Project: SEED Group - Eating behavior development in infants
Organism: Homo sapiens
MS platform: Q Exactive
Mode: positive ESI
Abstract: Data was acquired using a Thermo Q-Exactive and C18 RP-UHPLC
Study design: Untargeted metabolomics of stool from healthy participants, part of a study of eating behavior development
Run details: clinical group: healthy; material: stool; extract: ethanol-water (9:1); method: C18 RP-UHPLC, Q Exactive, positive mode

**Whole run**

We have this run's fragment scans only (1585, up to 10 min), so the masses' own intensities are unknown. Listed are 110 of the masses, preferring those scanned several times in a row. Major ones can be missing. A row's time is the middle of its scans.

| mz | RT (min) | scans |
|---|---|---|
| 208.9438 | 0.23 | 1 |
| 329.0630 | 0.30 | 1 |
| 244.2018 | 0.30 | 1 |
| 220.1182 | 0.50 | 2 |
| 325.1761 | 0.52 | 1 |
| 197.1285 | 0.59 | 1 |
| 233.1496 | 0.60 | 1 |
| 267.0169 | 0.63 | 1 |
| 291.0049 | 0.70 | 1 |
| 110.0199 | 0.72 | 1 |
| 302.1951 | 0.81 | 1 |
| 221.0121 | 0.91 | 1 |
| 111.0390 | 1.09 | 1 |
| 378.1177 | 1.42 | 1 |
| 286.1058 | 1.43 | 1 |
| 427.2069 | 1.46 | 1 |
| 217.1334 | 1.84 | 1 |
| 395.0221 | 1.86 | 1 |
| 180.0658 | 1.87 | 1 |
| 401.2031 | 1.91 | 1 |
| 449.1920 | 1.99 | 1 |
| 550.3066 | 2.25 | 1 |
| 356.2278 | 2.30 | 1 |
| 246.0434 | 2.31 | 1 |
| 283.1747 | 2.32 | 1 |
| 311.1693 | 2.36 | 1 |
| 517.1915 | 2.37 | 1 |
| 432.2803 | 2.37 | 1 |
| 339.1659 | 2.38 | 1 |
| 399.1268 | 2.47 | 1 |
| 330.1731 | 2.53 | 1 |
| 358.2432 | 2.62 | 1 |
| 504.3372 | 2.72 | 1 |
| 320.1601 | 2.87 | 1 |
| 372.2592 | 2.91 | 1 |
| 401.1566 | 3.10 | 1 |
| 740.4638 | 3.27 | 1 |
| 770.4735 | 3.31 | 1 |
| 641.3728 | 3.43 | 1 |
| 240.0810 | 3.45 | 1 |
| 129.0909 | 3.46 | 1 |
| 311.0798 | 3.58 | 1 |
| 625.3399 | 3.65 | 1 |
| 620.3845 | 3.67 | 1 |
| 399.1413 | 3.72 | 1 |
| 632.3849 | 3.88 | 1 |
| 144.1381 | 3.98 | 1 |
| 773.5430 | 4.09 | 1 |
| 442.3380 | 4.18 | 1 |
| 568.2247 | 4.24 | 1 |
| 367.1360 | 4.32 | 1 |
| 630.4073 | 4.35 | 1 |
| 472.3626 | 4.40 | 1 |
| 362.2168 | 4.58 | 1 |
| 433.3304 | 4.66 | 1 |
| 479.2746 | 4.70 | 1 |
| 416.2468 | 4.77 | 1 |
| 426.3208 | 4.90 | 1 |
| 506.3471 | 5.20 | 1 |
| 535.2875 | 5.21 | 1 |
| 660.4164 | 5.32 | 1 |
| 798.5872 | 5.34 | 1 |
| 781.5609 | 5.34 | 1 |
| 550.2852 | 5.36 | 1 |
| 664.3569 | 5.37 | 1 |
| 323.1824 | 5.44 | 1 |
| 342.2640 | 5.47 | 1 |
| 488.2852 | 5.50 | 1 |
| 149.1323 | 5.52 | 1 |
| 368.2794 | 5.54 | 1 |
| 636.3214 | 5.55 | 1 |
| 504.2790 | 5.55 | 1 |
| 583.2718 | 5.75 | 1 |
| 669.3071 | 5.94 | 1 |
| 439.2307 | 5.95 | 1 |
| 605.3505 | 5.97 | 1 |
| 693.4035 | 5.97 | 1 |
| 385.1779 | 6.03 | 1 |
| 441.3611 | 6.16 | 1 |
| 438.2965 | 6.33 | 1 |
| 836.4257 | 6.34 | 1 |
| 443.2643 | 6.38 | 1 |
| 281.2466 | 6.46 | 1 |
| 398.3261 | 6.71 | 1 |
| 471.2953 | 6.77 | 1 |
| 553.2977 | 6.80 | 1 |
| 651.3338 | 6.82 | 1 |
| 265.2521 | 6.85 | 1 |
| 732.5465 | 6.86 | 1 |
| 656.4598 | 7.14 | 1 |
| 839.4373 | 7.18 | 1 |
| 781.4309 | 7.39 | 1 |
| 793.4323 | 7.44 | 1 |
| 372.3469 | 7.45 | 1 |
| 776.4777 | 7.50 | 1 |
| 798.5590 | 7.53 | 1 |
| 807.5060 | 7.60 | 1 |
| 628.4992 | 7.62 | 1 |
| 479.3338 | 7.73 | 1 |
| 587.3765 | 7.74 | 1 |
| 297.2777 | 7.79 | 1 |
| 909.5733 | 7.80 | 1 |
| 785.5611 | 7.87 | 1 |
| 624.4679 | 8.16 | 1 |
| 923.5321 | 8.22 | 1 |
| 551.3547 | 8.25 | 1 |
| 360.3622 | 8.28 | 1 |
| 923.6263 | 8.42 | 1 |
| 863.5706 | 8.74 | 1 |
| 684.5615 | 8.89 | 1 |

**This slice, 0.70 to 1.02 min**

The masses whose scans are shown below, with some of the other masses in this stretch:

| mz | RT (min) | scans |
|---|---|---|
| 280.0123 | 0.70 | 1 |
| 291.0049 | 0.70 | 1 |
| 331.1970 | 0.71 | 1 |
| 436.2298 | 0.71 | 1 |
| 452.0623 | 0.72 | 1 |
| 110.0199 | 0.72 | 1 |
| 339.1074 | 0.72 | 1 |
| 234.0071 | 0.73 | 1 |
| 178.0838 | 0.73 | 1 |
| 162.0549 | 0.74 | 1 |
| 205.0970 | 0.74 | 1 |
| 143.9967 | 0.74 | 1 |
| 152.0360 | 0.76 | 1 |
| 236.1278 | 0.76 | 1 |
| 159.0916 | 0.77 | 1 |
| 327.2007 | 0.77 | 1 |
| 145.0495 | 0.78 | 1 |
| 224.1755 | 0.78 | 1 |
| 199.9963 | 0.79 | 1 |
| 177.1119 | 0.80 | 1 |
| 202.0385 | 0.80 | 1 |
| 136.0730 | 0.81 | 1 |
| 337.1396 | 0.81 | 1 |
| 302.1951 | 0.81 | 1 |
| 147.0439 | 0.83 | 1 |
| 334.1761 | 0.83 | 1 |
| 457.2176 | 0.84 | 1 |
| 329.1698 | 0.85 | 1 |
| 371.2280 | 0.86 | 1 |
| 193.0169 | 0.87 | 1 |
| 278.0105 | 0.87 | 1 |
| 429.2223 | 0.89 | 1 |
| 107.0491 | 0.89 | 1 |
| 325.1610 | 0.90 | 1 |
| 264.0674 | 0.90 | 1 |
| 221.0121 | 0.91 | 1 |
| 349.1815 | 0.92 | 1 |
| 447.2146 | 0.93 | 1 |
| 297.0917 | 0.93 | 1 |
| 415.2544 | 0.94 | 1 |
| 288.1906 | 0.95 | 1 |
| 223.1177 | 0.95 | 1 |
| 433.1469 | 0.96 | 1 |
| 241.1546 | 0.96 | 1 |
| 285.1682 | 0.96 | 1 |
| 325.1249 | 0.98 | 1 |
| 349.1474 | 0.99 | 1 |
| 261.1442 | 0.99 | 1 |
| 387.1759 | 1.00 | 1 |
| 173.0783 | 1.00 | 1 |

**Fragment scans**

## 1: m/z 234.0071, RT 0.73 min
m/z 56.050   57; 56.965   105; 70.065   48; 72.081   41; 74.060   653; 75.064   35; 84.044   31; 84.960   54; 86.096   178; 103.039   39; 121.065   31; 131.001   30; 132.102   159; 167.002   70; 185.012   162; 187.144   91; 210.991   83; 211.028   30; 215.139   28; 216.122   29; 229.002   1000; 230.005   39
By mass alone: 56.050 C3H6N+. No confident formula. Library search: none.

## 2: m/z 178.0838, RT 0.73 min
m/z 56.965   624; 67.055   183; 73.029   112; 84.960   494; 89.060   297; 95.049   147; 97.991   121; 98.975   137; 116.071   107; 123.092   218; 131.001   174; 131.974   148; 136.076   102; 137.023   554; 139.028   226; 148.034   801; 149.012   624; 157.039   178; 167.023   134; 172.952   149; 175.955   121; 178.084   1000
The ion is C8H13NNaO2+. This ion alone may not settle the call. Much of the strong signal is not assigned to this ion.

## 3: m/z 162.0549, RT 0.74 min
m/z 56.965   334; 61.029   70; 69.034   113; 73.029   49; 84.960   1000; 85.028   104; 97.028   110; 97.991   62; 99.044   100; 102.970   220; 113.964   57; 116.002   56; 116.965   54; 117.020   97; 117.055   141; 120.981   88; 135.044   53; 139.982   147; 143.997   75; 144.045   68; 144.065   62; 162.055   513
Ion formula probably C9H8NO2+. This scan alone may not settle the call. Much of the strong signal is not assigned to this ion.

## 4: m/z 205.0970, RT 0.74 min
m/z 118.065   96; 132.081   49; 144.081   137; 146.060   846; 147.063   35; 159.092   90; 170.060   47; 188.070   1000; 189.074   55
C11H12N2O2, seen as [M+H]+. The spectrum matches Tryptophan, c1[nH]c2ccccc2c1CC(N)C(=O)O (MSI level 2). The isomer O=C(O)CNCc1c[nH]c2ccccc12 fits about as well.
Assigned peaks: m/z 188.070 C11H10NO2+; m/z 170.060 C11H8NO+; m/z 159.092 C10H11N2+; m/z 146.060 C9H8NO+; m/z 144.081 C10H10N+; m/z 132.081 C9H10N+; m/z 118.065 C8H8N+

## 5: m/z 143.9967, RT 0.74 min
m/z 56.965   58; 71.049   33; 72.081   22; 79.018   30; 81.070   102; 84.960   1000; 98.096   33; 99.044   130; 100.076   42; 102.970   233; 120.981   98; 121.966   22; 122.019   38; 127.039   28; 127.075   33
Likely inorganic or metal-containing ion. This scan alone may not settle the call.

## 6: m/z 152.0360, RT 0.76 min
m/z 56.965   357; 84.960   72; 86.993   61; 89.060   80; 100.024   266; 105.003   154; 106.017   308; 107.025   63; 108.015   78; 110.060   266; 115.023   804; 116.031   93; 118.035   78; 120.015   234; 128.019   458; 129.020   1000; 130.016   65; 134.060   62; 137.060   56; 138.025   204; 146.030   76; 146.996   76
By mass alone: 89.060 C4H9O2+. No confident formula. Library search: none.

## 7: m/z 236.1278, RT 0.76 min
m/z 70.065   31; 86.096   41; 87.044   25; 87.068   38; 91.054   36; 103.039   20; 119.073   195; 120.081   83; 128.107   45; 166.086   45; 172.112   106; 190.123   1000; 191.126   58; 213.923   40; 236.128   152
Likely formula C13H17NO3 ([M+H]+, ion C13H18NO3+).
Assigned peaks: m/z 236.128 precursor; m/z 190.123 C12H16NO+; m/z 172.112 C12H14N+; m/z 166.086 C9H12NO2+; m/z 128.107 C7H14NO+; m/z 120.081 C8H10N+; m/z 119.073 C8H9N+•; m/z 86.096 C5H12N+
Structure candidates for C13H17NO3 [M+H]+, most likely first: CC(=O)C(C)NC(Cc1ccccc1)C(=O)O (in silico) 0.19; other 0.81

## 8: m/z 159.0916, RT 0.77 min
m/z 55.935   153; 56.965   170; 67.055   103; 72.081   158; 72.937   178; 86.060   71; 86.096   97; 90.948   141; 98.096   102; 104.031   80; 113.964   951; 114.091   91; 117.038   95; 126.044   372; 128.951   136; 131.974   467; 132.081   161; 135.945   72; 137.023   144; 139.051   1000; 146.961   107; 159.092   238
The ion is C10H11N2+. This scan alone may not settle the call. Much of the strong signal is not assigned to this ion.

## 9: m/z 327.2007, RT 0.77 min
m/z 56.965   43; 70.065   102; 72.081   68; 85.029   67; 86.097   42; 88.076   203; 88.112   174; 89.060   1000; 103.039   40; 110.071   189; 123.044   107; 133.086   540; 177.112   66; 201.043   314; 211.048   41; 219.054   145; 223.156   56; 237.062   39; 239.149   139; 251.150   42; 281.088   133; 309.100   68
By mass alone: 123.044 C7H7O2+, 110.071 C5H8N3+, 89.060 C4H9O2+, 88.112 C5H14N+, 88.076 C4H10NO+, 85.029 C4H5O2+, 72.081 C4H10N+, 70.065 C4H8N+. Possible markers: 110.071 (histidine immonium), 89.060 (polyethylene glycol unit). No confident formula. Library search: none.

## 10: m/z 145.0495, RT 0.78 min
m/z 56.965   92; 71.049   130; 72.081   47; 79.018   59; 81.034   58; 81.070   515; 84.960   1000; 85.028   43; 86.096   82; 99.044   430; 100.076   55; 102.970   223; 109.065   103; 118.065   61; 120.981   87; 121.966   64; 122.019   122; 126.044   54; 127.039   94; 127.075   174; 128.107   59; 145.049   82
Ion formula probably C6H9O4+. Much of the strong signal is not assigned to this ion.

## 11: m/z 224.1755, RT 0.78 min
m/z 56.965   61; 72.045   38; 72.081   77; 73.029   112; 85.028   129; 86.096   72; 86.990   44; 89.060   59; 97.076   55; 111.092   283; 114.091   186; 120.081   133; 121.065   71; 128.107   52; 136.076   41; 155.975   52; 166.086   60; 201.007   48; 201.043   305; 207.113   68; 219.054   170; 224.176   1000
The ion is C12H22N3O+. This scan alone may not settle the call.

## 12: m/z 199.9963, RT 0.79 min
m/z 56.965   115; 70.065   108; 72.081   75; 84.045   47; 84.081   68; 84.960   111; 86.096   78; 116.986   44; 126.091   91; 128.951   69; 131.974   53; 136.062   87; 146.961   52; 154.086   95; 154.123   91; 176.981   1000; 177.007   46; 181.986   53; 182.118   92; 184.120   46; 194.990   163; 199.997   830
Likely inorganic or metal-containing ion.

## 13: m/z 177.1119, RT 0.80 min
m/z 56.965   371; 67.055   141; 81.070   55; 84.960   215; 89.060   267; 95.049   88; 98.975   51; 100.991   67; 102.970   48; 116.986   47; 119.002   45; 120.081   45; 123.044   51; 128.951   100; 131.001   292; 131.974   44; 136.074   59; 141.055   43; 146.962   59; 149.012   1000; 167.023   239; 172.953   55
Ion formula probably C8H17O4+. This scan alone may not settle the call. Much of the strong signal is not assigned to this ion.

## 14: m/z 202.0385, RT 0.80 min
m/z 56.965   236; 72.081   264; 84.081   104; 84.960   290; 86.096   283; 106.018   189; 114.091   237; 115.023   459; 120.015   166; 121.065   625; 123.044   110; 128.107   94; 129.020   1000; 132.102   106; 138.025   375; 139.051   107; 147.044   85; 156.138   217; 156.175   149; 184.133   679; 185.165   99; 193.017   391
By mass alone: 123.044 C7H7O2+. No confident formula. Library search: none.

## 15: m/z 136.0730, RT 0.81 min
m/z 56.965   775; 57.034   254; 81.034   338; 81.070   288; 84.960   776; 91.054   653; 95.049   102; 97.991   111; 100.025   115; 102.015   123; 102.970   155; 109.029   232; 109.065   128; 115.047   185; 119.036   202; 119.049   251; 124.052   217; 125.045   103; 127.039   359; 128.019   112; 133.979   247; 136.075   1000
The ion is C6H11NNaO+. This ion alone may not settle the call.

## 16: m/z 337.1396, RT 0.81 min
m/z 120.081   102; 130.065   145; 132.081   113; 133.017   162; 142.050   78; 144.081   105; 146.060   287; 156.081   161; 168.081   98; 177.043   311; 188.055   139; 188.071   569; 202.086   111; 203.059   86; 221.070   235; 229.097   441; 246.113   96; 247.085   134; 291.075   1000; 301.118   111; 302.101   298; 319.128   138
Likely formula C16H20N2O6 ([M+H]+, ion C16H21N2O6+).
Assigned peaks: m/z 319.128 C16H19N2O5+; m/z 302.101 C16H16NO5+; m/z 301.118 C16H17N2O4+; m/z 291.075 C14H13NO6+•; m/z 247.085 C16H11N2O+; m/z 246.113 C14H16NO3+; m/z 229.097 C13H13N2O2+; m/z 202.086 C12H12NO2+; m/z 188.071 C11H10NO2+; m/z 188.055 C7H10NO5+; m/z 168.081 C12H10N+; m/z 156.081 C11H10N+; m/z 146.060 C9H8NO+; m/z 144.081 C10H10N+; m/z 142.050 C6H8NO3+; m/z 132.081 C9H10N+; m/z 130.065 C9H8N+; m/z 120.081 C8H10N+

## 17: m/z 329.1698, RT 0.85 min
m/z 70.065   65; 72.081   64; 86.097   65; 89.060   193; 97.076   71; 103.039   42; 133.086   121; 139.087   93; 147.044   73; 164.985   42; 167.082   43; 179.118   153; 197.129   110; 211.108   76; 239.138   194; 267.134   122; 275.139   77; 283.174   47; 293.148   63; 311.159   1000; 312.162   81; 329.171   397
Ion formula probably C15H25N2O6+.
Assigned peaks: m/z 329.171 precursor; m/z 311.159 C15H23N2O5+; m/z 293.148 C15H21N2O4+; m/z 275.139 C15H19N2O3+; m/z 267.134 C13H19N2O4+; m/z 239.138 C12H19N2O3+; m/z 211.108 C10H15N2O3+; m/z 197.129 C10H17N2O2+; m/z 179.118 C10H15N2O+; m/z 167.082 C8H11N2O2+; m/z 147.044 C9H7O2+; m/z 139.087 C7H11N2O+; m/z 103.039 C4H7O3+; m/z 97.076 C5H9N2+; m/z 89.060 C4H9O2+; m/z 86.097 C5H12N+; m/z 72.081 C4H10N+; m/z 70.065 C4H8N+

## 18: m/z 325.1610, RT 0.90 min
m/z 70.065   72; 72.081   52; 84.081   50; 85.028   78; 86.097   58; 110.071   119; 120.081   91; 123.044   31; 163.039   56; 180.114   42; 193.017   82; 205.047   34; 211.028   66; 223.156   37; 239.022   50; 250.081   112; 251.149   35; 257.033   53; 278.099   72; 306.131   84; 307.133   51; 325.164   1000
By mass alone: 123.044 C7H7O2+, 120.081 C8H10N+, 110.071 C5H8N3+, 86.097 C5H12N+, 85.028 C4H5O2+, 84.081 C5H10N+, 72.081 C4H10N+, 70.065 C4H8N+. Possible markers: 120.081 (phenylalanine immonium), 110.071 (histidine immonium), 86.097 (leucine or isoleucine immonium). No confident formula. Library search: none.

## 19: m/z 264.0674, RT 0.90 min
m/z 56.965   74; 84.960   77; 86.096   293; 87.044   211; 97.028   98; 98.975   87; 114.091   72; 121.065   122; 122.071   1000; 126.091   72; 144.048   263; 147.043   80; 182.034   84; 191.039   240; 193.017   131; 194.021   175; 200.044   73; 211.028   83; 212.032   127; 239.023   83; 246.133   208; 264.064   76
By mass alone: 97.028 C5H5O2+, 87.044 C4H7O2+. No confident formula. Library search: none.

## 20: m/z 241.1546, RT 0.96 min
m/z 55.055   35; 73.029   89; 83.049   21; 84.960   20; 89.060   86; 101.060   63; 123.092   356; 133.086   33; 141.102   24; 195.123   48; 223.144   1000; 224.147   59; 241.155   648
Likely formula C12H20N2O3 ([M+H]+, ion C12H21N2O3+).
Assigned peaks: m/z 241.155 precursor; m/z 223.144 C12H19N2O2+; m/z 123.092 C7H11N2+; m/z 101.060 C5H9O2+; m/z 73.029 C3H5O2+

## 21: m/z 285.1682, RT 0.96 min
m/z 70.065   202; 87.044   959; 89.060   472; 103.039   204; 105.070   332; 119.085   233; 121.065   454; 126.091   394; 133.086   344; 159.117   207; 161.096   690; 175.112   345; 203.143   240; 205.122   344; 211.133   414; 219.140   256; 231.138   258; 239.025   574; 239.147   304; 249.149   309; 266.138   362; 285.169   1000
By mass alone: 159.117 C12H15+, 126.091 C7H12NO+, 121.065 C8H9O+, 119.085 C9H11+, 105.070 C8H9+, 103.039 C4H7O3+, 89.060 C4H9O2+, 87.044 C4H7O2+, 70.065 C4H8N+. Possible markers: 89.060 (polyethylene glycol unit), 70.065 (proline immonium). No confident formula. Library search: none.

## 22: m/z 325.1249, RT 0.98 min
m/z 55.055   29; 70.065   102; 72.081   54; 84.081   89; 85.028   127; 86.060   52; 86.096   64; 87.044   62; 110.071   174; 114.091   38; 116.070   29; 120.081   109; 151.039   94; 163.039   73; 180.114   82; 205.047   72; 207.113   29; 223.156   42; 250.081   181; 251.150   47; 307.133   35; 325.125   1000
By mass alone: 120.081 C8H10N+, 116.070 C5H10NO2+, 114.091 C6H12NO+, 110.071 C5H8N3+, 87.044 C4H7O2+, 86.096 C5H12N+, 86.060 C4H8NO+, 85.028 C4H5O2+, 84.081 C5H10N+, 72.081 C4H10N+, 70.065 C4H8N+, 55.055 C4H7+. Possible markers: 120.081 (phenylalanine immonium), 110.071 (histidine immonium), 86.096 (leucine or isoleucine immonium). Formula candidates: C12H17N6O5+, score 0.33. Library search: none.

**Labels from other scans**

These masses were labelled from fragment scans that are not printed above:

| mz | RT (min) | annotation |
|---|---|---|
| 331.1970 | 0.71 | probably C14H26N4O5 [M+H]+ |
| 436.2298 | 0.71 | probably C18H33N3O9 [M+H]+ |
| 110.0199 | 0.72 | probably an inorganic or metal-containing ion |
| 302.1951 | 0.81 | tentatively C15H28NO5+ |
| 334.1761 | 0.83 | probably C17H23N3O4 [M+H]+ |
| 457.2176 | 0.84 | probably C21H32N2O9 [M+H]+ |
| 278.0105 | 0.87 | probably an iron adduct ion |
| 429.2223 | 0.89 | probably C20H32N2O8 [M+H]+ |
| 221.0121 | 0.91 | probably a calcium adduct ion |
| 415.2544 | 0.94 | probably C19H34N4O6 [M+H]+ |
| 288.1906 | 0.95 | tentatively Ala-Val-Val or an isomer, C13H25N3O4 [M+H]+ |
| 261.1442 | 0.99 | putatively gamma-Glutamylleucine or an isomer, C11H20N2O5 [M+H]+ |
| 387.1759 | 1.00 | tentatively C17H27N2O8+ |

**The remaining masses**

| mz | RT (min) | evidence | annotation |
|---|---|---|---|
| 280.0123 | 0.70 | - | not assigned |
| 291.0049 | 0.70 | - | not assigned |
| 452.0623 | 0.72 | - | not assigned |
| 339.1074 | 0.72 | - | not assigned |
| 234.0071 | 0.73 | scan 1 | not assigned |
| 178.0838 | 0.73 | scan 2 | probably C8H13NNaO2+ (the spectrum may be mixed) |
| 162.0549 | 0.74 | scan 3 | tentatively C9H8NO2+ (the spectrum may be mixed) |
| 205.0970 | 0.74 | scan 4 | putatively Tryptophan or an isomer, C11H12N2O2 [M+H]+ |
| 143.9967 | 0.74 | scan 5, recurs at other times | probably an inorganic or metal-containing ion (perhaps background, or a peak's tail) |
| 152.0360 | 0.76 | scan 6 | not assigned |
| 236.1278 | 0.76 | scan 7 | probably C13H17NO3 [M+H]+ |
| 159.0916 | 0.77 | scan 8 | probably C10H11N2+ (the spectrum may be mixed) |
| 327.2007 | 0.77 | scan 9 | not assigned |
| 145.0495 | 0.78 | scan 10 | tentatively C6H9O4+ (the spectrum may be mixed) |
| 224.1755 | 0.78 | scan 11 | probably C12H22N3O+ |
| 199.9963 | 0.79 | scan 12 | probably an inorganic or metal-containing ion |
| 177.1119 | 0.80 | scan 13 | tentatively C8H17O4+ (the spectrum may be mixed) |
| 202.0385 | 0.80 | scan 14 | not assigned |
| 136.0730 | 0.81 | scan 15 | probably C6H11NNaO+ |
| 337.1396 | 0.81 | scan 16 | probably C16H20N2O6 [M+H]+ |
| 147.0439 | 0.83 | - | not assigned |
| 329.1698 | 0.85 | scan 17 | tentatively C15H25N2O6+ |
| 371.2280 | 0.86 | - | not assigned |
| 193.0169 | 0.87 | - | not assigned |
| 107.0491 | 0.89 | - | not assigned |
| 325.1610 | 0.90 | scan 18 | not assigned |
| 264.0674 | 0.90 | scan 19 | not assigned |
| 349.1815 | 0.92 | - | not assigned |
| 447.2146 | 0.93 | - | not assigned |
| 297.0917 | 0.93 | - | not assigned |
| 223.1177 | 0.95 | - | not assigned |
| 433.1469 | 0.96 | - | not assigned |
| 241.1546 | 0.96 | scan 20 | probably C12H20N2O3 [M+H]+ |
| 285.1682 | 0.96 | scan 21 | not assigned |
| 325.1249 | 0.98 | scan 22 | not assigned |
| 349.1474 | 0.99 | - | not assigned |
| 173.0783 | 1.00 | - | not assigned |